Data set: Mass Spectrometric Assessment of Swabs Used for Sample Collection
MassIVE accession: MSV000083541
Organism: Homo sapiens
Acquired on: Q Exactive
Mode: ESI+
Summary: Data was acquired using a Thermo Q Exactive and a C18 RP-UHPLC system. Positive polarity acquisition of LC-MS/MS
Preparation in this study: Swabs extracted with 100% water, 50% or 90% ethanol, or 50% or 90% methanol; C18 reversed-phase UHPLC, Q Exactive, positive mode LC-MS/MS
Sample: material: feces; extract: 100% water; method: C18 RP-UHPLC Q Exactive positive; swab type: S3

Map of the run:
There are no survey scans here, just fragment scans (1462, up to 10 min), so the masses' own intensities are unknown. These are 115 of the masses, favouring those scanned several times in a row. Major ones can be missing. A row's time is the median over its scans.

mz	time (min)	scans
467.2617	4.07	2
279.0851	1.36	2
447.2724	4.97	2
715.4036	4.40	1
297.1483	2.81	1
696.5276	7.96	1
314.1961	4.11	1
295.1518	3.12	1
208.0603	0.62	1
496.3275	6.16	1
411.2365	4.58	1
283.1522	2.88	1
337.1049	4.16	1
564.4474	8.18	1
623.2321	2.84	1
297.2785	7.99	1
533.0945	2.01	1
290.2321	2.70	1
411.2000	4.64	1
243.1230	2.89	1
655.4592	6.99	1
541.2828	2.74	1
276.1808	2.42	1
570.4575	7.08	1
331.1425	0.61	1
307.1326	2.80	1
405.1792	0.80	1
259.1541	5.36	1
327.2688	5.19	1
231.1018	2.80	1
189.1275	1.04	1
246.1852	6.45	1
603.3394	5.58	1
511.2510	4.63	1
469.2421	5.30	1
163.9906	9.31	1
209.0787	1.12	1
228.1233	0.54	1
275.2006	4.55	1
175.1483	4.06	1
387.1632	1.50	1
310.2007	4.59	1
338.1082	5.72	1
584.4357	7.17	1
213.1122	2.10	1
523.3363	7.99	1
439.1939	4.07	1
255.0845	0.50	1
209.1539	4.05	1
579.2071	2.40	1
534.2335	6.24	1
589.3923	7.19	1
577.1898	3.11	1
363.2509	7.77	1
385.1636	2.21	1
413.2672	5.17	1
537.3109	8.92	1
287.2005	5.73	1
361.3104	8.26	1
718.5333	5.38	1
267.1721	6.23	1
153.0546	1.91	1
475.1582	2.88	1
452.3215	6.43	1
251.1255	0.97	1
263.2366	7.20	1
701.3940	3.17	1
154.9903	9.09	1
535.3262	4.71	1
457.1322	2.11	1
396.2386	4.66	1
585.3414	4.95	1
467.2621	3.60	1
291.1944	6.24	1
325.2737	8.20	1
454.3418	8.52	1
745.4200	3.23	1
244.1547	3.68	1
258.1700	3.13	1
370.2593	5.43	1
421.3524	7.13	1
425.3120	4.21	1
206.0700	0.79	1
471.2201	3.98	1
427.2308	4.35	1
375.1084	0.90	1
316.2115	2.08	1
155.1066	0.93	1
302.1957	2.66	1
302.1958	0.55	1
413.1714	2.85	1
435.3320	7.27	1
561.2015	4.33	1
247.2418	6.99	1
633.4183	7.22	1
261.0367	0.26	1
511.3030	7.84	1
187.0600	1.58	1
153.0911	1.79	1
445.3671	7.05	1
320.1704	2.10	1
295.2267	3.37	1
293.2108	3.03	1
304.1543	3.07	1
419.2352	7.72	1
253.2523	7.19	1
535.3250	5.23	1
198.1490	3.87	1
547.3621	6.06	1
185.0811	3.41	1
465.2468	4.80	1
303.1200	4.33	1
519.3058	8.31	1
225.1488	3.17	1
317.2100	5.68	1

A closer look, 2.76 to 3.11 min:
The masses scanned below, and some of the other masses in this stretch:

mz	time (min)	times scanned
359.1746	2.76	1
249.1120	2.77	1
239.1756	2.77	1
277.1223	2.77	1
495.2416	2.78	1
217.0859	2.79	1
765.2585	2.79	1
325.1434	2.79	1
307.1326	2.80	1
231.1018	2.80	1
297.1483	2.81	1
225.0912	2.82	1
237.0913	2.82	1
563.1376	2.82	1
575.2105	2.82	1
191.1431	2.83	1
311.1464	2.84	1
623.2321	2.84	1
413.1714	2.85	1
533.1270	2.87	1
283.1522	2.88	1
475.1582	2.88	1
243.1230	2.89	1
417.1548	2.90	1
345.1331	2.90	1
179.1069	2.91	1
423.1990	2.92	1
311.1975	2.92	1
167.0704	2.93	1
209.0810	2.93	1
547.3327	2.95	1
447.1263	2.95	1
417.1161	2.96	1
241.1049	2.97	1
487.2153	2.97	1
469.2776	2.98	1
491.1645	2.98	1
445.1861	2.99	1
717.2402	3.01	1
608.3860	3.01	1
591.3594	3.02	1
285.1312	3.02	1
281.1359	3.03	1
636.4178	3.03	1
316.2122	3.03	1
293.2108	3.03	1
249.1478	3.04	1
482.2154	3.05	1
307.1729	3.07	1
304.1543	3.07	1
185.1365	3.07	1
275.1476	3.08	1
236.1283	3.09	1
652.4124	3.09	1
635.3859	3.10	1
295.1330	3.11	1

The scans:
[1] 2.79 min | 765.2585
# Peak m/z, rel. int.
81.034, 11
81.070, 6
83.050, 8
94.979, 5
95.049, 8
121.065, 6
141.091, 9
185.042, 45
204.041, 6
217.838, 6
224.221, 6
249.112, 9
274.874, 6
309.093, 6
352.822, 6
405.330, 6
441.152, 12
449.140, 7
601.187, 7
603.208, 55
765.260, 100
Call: [M+Na]+ of C34H46O18; a weak lead is Eleutheroside E, COc1cc(C2OCC3C(c4cc(OC)c(OC5OC(CO)C(O)C(O)C5O)c(OC)c4)OCC23)cc(OC)c1OC1OC(CO)C(O)C(O)C1O or something close to it.
Peaks: 81.034: C5H5O+ | 81.070: C6H9+ | 83.050: C5H7O+ | 95.049: C6H7O+ | 121.065: C8H9O+ | 141.091: C8H13O2+ | 185.042: C6H10NaO5+ | 204.041: C11H8O4+• | 249.112: C14H17O4+ | 441.152: C22H26NaO8+ | 765.260: C34H46NaO18+ (precursor)

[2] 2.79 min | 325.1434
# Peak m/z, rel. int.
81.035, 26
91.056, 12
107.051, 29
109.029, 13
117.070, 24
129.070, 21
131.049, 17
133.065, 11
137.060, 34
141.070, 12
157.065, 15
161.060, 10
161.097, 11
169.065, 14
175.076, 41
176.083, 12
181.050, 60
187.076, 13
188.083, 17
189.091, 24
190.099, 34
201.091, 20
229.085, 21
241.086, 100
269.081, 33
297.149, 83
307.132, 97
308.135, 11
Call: C20H21O4+; most likely C20H20O4 as [M+H]+. No structure assigned.
Peaks: 109.029: C6H5O2+ | 117.070: C9H9+ | 129.070: C10H9+ loss of C10H12O4 | 131.049: C9H7O+ loss of C11H14O3 | 133.065: C9H9O+ loss of C11H12O3 | 137.060: C8H9O2+ loss of C12H12O2 | 141.070: C11H9+ loss of C9H12O4 | 157.065: C11H9O+ loss of C9H12O3 | 161.060: C10H9O2+ loss of C10H12O2 | 161.097: C11H13O+ loss of C9H8O3 | 169.065: C12H9O+ loss of C8H12O3 | 175.076: C11H11O2+ loss of C9H10O2 | 176.083: C11H12O2+• | 181.050: C9H9O4+ loss of C11H12 | 187.076: C12H11O2+ loss of C8H10O2 | 188.083: C12H12O2+• | 189.091: C12H13O2+ loss of C8H8O2 | 190.099: C12H14O2+• | 201.091: C13H13O2+ loss of C7H8O2 | 241.086: C15H13O3+ loss of C5H8O | 269.081: C16H13O4+ loss of C4H8 | 297.149: C19H21O3+ loss of CO

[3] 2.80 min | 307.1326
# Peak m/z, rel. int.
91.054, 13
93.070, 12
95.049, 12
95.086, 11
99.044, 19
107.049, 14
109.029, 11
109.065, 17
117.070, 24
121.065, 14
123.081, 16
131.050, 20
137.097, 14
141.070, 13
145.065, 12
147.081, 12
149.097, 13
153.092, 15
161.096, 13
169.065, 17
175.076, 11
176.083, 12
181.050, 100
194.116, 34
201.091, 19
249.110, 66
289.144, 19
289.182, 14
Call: Comes out with scan 2, and the two masses fit one molecule, C20H20O4, as [M+H]+ there and [M+H-H2O]+ here. So this ion is probably C20H19O3+.
Peaks: 91.054: C7H7+ | 93.070: C7H9+ | 95.049: C6H7O+ | 95.086: C7H11+ | 99.044: C5H7O2+ | 107.049: C7H7O+ | 109.029: C6H5O2+ loss of C14H14O | 109.065: C7H9O+ loss of C13H10O2 | 117.070: C9H9+ loss of C11H10O3 | 121.065: C8H9O+ loss of C12H10O2 | 123.081: C8H11O+ loss of C12H8O2 | 131.050: C9H7O+ loss of C11H12O2 | 137.097: C9H13O+ loss of C11H6O2 | 141.070: C11H9+ loss of C9H10O3 | 145.065: C10H9O+ loss of C10H10O2 | 147.081: C10H11O+ loss of C10H8O2 | 149.097: C10H13O+ loss of C10H6O2 | 153.092: C9H13O2+ loss of C11H6O | 161.096: C11H13O+ loss of C9H6O2 | 169.065: C12H9O+ loss of C8H10O2 | 175.076: C11H11O2+ loss of C9H8O | 176.083: C11H12O2+• | 201.091: C13H13O2+ loss of C7H6O

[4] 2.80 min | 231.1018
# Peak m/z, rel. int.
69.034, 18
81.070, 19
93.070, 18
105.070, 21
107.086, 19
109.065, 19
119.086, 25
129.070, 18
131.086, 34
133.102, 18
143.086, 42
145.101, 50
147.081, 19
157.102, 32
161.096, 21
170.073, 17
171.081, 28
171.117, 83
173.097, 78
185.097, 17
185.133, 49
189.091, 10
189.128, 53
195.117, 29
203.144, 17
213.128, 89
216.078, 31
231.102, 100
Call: C14H15O3+; most likely C14H14O3 as [M+H]+. No structure assigned.
Chance of each structure for C14H14O3 [M+H]+: Aucuparin, COc1cc(-c2ccccc2)cc(OC)c1O, p=0.40 | something else, p=0.60
Peaks: 69.034: C4H5O+ loss of C10H10O2 | 81.070: C6H9+ loss of C8H6O3 | 93.070: C7H9+ loss of C7H6O3 | 105.070: C8H9+ loss of C6H6O3 | 107.086: C8H11+ loss of C6H4O3 | 109.065: C7H9O+ loss of C7H6O2 | 119.086: C9H11+ loss of C5H4O3 | 129.070: C10H9+ loss of C4H6O3 | 131.086: C10H11+ loss of C4H4O3 | 133.102: C10H13+ loss of C4H2O3 | 143.086: C11H11+ loss of C3H4O3 | 145.101: C11H13+ loss of C3H2O3 | 147.081: C10H11O+ loss of C4H4O2 | 157.102: C12H13+ loss of C2H2O3 | 161.096: C11H13O+ loss of C3H2O2 | 170.073: C12H10O+• | 171.081: C12H11O+ loss of C2H4O2 | 173.097: C12H13O+ loss of C2H2O2 | 185.097: C13H13O+ loss of CH2O2 | 189.091: C12H13O2+ loss of C2H2O | 216.078: C13H12O3+• | 231.102: C14H15O3+ (precursor)

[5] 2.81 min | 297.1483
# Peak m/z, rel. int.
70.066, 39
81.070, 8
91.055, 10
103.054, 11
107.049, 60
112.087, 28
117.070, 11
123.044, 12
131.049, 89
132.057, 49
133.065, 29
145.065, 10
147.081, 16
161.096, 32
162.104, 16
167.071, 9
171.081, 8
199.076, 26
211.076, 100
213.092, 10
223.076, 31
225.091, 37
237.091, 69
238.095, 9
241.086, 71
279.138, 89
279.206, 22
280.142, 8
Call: Mass differences fit H2O to 279.138, C4H8 to 241.086. Low-mass fragments fit 123.044 C7H7O2+, 117.070 C9H9+, 112.087 C5H10N3+, 107.049 C7H7O+, 103.054 C8H7+, 91.055 C7H7+, 81.070 C6H9+, 70.066 C4H8N+. Formula: undetermined. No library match.

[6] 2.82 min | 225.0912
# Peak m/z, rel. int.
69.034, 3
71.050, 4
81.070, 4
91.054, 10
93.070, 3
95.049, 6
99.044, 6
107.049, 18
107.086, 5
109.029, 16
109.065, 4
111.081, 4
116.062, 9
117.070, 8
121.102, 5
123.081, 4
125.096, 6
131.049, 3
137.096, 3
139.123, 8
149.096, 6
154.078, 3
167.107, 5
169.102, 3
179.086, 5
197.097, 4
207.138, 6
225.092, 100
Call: C15H13O2+; most likely C15H12O2 as [M+H]+. No structure assigned.
Peaks: 69.034: C4H5O+ loss of C11H8O | 71.050: C4H7O+ loss of C11H6O | 91.054: C7H7+ loss of C8H6O2 | 93.070: C7H9+ loss of C8H4O2 | 95.049: C6H7O+ loss of C9H6O | 99.044: C5H7O2+ loss of C10H6 | 107.049: C7H7O+ loss of C8H6O | 109.029: C6H5O2+ loss of C9H8 | 109.065: C7H9O+ loss of C8H4O | 116.062: C9H8+• | 117.070: C9H9+ loss of C6H4O2 | 131.049: C9H7O+ loss of C6H6O | 154.078: C12H10+• | 169.102: C13H13+ loss of C2O2 | 179.086: C14H11+ loss of CH2O2 | 197.097: C14H13O+ loss of CO | 225.092: C15H13O2+ (precursor)

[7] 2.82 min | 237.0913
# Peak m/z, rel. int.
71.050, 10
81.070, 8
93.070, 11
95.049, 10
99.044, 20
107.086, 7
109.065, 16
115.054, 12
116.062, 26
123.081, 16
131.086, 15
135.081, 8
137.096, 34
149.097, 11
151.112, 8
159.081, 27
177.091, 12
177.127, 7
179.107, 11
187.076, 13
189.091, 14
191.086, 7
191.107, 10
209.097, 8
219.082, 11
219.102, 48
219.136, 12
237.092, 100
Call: Tentative composition C16H13O2+.

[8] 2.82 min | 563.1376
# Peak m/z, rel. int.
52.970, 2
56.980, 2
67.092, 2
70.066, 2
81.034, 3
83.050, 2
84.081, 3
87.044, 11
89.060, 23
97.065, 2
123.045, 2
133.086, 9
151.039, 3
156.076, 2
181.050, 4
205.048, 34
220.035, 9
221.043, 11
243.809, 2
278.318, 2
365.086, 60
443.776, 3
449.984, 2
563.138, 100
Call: [M+Na]+ of C24H28O14; a weak lead is COc1cc(C(=O)OCC2OC(Oc3c(OC)cc(C(=O)O)cc3OC)C(O)C(O)C2O)cc(OC)c1O or something close to it. Likely class: Tannins.
Peaks: 81.034: C5H5O+ | 87.044: C4H7O2+ | 89.060: C4H9O2+ | 133.086: C6H13O3+ | 151.039: C8H7O3+ | 181.050: C9H9O4+ | 205.048: C9H10NaO4+ | 220.035: C9H9NaO5+• | 221.043: C9H10NaO5+ | 563.138: C24H28NaO14+ (precursor)

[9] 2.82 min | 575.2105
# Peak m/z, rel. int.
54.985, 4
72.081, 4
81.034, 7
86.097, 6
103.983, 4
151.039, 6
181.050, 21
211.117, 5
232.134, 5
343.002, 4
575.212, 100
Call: Low-mass fragments fit 86.097 C5H12N+, 81.034 C5H5O+, 72.081 C4H10N+. Formula: undetermined. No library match.

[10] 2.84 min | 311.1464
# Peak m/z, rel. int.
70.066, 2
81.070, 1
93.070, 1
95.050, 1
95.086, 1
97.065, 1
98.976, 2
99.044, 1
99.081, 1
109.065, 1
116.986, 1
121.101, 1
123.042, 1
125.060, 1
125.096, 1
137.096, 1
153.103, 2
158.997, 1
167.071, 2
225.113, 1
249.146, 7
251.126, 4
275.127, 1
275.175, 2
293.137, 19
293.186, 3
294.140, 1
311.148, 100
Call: Mass differences fit H2O to 293.137, C2H4O2 to 251.126. Low-mass fragments fit 137.096 C9H13O+, 125.096 C8H13O+, 125.060 C7H9O2+, 109.065 C7H9O+, 99.081 C6H11O+, 99.044 C5H7O2+, 97.065 C6H9O+, 95.086 C7H11+, 95.050 C6H7O+, 70.066 C4H8N+. Formula: undetermined. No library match.

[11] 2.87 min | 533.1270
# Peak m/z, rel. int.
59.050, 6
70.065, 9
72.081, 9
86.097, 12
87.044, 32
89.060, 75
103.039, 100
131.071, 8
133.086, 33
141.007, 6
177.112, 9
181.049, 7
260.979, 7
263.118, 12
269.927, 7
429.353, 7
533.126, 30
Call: Low-mass fragments fit 133.086 C6H13O3+, 131.071 C6H11O3+, 103.039 C4H7O3+, 89.060 C4H9O2+, 87.044 C4H7O2+, 86.097 C5H12N+, 72.081 C4H10N+, 70.065 C4H8N+. Formula: undetermined. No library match.

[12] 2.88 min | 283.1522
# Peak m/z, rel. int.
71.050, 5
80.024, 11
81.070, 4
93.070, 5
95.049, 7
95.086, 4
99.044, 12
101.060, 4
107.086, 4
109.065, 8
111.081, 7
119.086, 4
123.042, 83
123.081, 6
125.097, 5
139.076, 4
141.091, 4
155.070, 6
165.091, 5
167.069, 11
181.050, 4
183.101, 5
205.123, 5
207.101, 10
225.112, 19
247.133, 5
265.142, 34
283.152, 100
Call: Mass differences fit H2O to 265.142. Low-mass fragments fit 141.091 C8H13O2+, 125.097 C8H13O+, 123.081 C8H11O+, 111.081 C7H11O+, 107.086 C8H11+, 101.060 C5H9O2+, 99.044 C5H7O2+, 95.086 C7H11+, 93.070 C7H9+, 81.070 C6H9+, 71.050 C4H7O+. Candidate ion formulas, none certain: C13H24NaO5+, score 0.27. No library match.

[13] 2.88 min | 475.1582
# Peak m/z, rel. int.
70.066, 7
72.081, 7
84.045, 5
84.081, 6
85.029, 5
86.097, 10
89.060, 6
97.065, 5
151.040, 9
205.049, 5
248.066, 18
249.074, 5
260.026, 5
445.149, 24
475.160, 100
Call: Mass differences fit CH2O to 445.149. Low-mass fragments fit 97.065 C6H9O+, 89.060 C4H9O2+, 86.097 C5H12N+, 85.029 C4H5O2+, 84.081 C5H10N+, 84.045 C4H6NO+, 72.081 C4H10N+, 70.066 C4H8N+. Formula: undetermined. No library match.

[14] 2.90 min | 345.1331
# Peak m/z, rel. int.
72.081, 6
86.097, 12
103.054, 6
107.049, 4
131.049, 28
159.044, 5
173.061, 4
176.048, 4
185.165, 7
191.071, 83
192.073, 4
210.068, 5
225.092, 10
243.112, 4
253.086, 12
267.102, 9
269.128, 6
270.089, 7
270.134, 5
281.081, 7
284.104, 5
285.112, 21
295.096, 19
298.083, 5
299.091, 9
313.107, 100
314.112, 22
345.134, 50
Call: Mass differences fit CH4O to 313.107, C2H4O2 to 285.112. Low-mass fragments fit 103.054 C8H7+, 86.097 C5H12N+, 72.081 C4H10N+. Formula: undetermined. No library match.

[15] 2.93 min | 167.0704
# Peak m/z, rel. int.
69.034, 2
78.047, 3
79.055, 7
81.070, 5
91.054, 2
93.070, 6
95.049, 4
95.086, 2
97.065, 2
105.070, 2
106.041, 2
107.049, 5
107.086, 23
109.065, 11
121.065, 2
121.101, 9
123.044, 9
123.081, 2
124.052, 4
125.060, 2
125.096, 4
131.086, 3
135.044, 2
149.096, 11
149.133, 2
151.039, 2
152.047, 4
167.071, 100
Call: C9H11O3+; most likely C9H10O3 as [M+H]+. No structure assigned.
Peaks: 69.034: C4H5O+ loss of C5H6O2 | 78.047: C6H6+• | 79.055: C6H7+ loss of C3H4O3 | 81.070: C6H9+ loss of C3H2O3 | 91.054: C7H7+ loss of C2H4O3 | 93.070: C7H9+ loss of C2H2O3 | 95.049: C6H7O+ loss of C3H4O2 | 95.086: C7H11+ loss of C2O3 | 97.065: C6H9O+ loss of C3H2O2 | 105.070: C8H9+ loss of CH2O3 | 107.049: C7H7O+ loss of C2H4O2 | 109.065: C7H9O+ loss of C2H2O2 | 121.065: C8H9O+ loss of CH2O2 | 123.044: C7H7O2+ loss of C2H4O | 123.081: C8H11O+ loss of CO2 | 124.052: C7H8O2+• | 125.060: C7H9O2+ loss of C2H2O | 135.044: C8H7O2+ loss of CH4O | 151.039: C8H7O3+ loss of CH4 | 152.047: C8H8O3+• | 167.071: C9H11O3+ (precursor)

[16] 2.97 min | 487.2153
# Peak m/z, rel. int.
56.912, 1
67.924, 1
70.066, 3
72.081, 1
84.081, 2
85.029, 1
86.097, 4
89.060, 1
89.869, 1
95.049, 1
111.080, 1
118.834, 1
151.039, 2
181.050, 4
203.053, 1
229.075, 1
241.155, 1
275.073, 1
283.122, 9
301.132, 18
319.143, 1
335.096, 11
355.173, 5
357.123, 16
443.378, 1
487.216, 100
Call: Mass differences fit C5H8O4 to 355.173. Low-mass fragments fit 89.060 C4H9O2+, 86.097 C5H12N+, 85.029 C4H5O2+, 84.081 C5H10N+, 72.081 C4H10N+, 70.066 C4H8N+. Formula: undetermined. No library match.

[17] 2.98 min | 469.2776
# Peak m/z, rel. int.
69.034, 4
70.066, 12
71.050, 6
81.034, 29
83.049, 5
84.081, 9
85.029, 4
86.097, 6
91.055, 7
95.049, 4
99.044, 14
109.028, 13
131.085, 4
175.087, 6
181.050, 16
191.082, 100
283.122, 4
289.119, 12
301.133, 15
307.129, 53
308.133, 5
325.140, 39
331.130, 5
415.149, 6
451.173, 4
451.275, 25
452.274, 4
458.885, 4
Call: Low-mass fragments fit 109.028 C6H5O2+, 99.044 C5H7O2+, 91.055 C7H7+, 86.097 C5H12N+, 84.081 C5H10N+, 83.049 C5H7O+, 81.034 C5H5O+, 71.050 C4H7O+, 70.066 C4H8N+. Formula: undetermined. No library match.

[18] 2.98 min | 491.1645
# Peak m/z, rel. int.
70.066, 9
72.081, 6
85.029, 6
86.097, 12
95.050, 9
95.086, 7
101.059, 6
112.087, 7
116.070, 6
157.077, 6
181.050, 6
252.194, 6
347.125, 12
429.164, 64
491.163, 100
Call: Tentative composition C21H28N2NaO10+. This ion alone may not settle the call.
Peaks: 70.066: C4H8N+ | 72.081: C4H10N+ | 85.029: C4H5O2+ | 86.097: C5H12N+ | 95.050: C6H7O+ | 95.086: C7H11+ | 101.059: C5H9O2+ | 116.070: C5H10NO2+ | 181.050: C9H9O4+ | 429.164: C20H26N2NaO7+ loss of CH2O3 | 491.163: C21H28N2NaO10+ (precursor)

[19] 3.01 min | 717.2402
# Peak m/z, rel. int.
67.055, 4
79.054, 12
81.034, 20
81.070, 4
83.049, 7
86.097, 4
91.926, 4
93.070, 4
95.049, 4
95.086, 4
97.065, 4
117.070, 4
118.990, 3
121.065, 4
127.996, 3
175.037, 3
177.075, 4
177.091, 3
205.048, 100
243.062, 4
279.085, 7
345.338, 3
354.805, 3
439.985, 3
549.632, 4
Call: Low-mass fragments fit 83.049 C5H7O+, 81.034 C5H5O+, 79.054 C6H7+. Formula: undetermined. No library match.

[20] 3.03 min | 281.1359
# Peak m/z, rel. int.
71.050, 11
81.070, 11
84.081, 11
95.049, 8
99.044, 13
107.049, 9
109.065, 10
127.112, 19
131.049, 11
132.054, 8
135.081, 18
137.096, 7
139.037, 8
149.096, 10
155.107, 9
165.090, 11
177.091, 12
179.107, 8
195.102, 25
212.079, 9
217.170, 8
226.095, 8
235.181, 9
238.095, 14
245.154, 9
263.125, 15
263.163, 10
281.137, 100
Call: Mass differences fit H2O to 263.125. Low-mass fragments fit 155.107 C9H15O2+, 137.096 C9H13O+, 127.112 C8H15O+, 109.065 C7H9O+, 99.044 C5H7O2+, 95.049 C6H7O+, 84.081 C5H10N+, 81.070 C6H9+, 71.050 C4H7O+. Formula: undetermined. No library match.

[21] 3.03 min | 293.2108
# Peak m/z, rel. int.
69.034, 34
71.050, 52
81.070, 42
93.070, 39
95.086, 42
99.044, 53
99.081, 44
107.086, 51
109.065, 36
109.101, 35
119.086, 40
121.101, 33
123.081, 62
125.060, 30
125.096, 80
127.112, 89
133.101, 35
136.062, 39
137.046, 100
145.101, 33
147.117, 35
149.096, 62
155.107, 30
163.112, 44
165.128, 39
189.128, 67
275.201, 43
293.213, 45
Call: C18H29O3+; most likely C18H28O3 as [M+H]+. No structure assigned.
Peaks: 69.034: C4H5O+ | 71.050: C4H7O+ | 81.070: C6H9+ | 93.070: C7H9+ | 95.086: C7H11+ loss of C11H18O3 | 99.044: C5H7O2+ loss of C13H22O | 99.081: C6H11O+ loss of C12H18O2 | 107.086: C8H11+ loss of C10H18O3 | 109.065: C7H9O+ loss of C11H20O2 | 109.101: C8H13+ loss of C10H16O3 | 119.086: C9H11+ loss of C9H18O3 | 121.101: C9H13+ loss of C9H16O3 | 123.081: C8H11O+ loss of C10H18O2 | 125.060: C7H9O2+ loss of C11H20O | 125.096: C8H13O+ loss of C10H16O2 | 127.112: C8H15O+ loss of C10H14O2 | 133.101: C10H13+ loss of C8H16O3 | 145.101: C11H13+ loss of C7H16O3 | 147.117: C11H15+ loss of C7H14O3 | 149.096: C10H13O+ loss of C8H16O2 | 155.107: C9H15O2+ loss of C9H14O | 163.112: C11H15O+ loss of C7H14O2 | 165.128: C11H17O+ loss of C7H12O2 | 189.128: C13H17O+ loss of C5H12O2 | 275.201: C18H27O2+ loss of H2O | 293.213: C18H29O3+ (precursor)

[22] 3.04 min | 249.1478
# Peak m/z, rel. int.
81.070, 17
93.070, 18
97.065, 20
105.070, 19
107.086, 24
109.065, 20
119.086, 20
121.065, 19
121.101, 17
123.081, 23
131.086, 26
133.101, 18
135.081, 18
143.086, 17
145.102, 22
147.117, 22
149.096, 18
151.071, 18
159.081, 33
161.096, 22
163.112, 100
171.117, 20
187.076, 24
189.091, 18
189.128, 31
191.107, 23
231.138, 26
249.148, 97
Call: The ion is C15H21O3+. A better scan would help confirm this.
Peaks: 81.070: C6H9+ loss of C9H12O3 | 93.070: C7H9+ loss of C8H12O3 | 97.065: C6H9O+ loss of C9H12O2 | 105.070: C8H9+ loss of C7H12O3 | 107.086: C8H11+ loss of C7H10O3 | 109.065: C7H9O+ loss of C8H12O2 | 119.086: C9H11+ loss of C6H10O3 | 121.065: C8H9O+ loss of C7H12O2 | 121.101: C9H13+ loss of C6H8O3 | 123.081: C8H11O+ loss of C7H10O2 | 131.086: C10H11+ loss of C5H10O3 | 133.101: C10H13+ loss of C5H8O3 | 135.081: C9H11O+ loss of C6H10O2 | 143.086: C11H11+ loss of C4H10O3 | 145.102: C11H13+ loss of C4H8O3 | 147.117: C11H15+ loss of C4H6O3 | 149.096: C10H13O+ loss of C5H8O2 | 159.081: C11H11O+ loss of C4H10O2 | 161.096: C11H13O+ loss of C4H8O2 | 163.112: C11H15O+ loss of C4H6O2 | 171.117: C13H15+ loss of C2H6O3 | 187.076: C12H11O2+ | 189.091: C12H13O2+ loss of C3H8O | 189.128: C13H17O+ loss of C2H4O2 | 191.107: C12H15O2+ loss of C3H6O | 231.138: C15H19O2+ loss of H2O | 249.148: C15H21O3+ (precursor)

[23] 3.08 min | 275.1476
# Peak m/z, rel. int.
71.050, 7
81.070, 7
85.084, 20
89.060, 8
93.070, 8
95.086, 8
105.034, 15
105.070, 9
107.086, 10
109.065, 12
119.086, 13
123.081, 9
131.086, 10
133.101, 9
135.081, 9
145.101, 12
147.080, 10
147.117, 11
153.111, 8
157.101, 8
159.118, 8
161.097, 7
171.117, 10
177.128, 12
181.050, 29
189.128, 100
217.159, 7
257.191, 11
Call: Low-mass fragments fit 171.117 C13H15+, 159.118 C12H15+, 157.101 C12H13+, 147.117 C11H15+, 145.101 C11H13+, 135.081 C9H11O+, 133.101 C10H13+, 131.086 C10H11+, 123.081 C8H11O+, 119.086 C9H11+, 109.065 C7H9O+, 107.086 C8H11+, 105.070 C8H9+, 95.086 C7H11+, 93.070 C7H9+, 89.060 C4H9O2+, 81.070 C6H9+, 71.050 C4H7O+. Candidate ion formulas, none certain: C13H23O6+, score 0.22; C17H23OS+, score 0.09. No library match.

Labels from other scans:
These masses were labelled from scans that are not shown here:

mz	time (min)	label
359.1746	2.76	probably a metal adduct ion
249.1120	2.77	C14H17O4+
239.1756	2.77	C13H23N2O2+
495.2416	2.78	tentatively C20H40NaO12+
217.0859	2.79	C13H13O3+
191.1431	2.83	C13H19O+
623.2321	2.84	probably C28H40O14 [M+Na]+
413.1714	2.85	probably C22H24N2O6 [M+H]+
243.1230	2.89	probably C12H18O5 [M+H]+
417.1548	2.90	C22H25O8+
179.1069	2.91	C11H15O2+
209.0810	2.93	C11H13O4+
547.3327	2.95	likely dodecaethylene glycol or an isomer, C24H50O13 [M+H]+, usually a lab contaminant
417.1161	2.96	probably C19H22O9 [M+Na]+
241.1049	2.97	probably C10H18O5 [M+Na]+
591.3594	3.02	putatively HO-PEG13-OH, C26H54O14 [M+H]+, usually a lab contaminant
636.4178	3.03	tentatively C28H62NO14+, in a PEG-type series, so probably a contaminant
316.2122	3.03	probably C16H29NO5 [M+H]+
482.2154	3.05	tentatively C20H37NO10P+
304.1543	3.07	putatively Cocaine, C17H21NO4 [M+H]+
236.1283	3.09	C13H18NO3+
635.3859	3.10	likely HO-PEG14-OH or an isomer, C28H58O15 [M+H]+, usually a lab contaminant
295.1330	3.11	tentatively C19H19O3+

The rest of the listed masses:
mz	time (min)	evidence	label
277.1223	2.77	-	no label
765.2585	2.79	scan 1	tentatively Eleutheroside E or an isomer, C34H46O18 [M+Na]+
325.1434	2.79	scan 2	probably C20H20O4 [M+H]+
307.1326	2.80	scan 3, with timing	probably [M+H-H2O]+ of the molecule that gives 325.1434 (C20H20O4)
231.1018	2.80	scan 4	probably C14H14O3 [M+H]+
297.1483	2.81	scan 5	no label
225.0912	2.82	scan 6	probably C15H12O2 [M+H]+
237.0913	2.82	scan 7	tentatively C16H13O2+
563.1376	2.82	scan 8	tentatively COc1cc(C(=O)OCC2OC(Oc3c(OC)cc(C(=O)O)cc3OC)C(O)C(O)C2O)cc(OC)c1O or an isomer, C24H28O14 [M+Na]+
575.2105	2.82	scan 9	no label
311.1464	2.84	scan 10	no label
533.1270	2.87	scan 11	no label
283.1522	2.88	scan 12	no label
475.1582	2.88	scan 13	no label
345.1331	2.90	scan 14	no label
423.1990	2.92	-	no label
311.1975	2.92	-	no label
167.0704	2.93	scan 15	probably C9H10O3 [M+H]+
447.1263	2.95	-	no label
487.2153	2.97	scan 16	no label
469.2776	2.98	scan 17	no label
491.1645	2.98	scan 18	tentatively C21H28N2NaO10+
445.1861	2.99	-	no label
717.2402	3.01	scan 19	no label
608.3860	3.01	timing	probably [M+NH4]+ of the molecule that gives 591.3594 (putatively HO-PEG13-OH), usually a lab contaminant
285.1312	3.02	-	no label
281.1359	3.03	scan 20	no label
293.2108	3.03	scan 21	probably C18H28O3 [M+H]+
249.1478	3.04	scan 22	probably C15H21O3+
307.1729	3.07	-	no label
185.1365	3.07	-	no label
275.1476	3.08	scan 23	no label
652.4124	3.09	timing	probably [M+NH4]+ of the molecule that gives 635.3859 (likely HO-PEG14-OH or an isomer), usually a lab contaminant

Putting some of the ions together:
- At 2.79 min, 2 masses probably come from one molecule, C20H20O4: 325.1434 [M+H]+ and 307.1326 [M+H-H2O]+.
- At 3.02 min, 2 masses probably come from one molecule, putatively HO-PEG13-OH (C26H54O14), usually a lab contaminant: 591.3594 [M+H]+ and 608.3860 [M+NH4]+.
- At 3.10 min, 2 masses probably come from one molecule, likely HO-PEG14-OH or an isomer (C28H58O15), usually a lab contaminant: 635.3859 [M+H]+ and 652.4124 [M+NH4]+.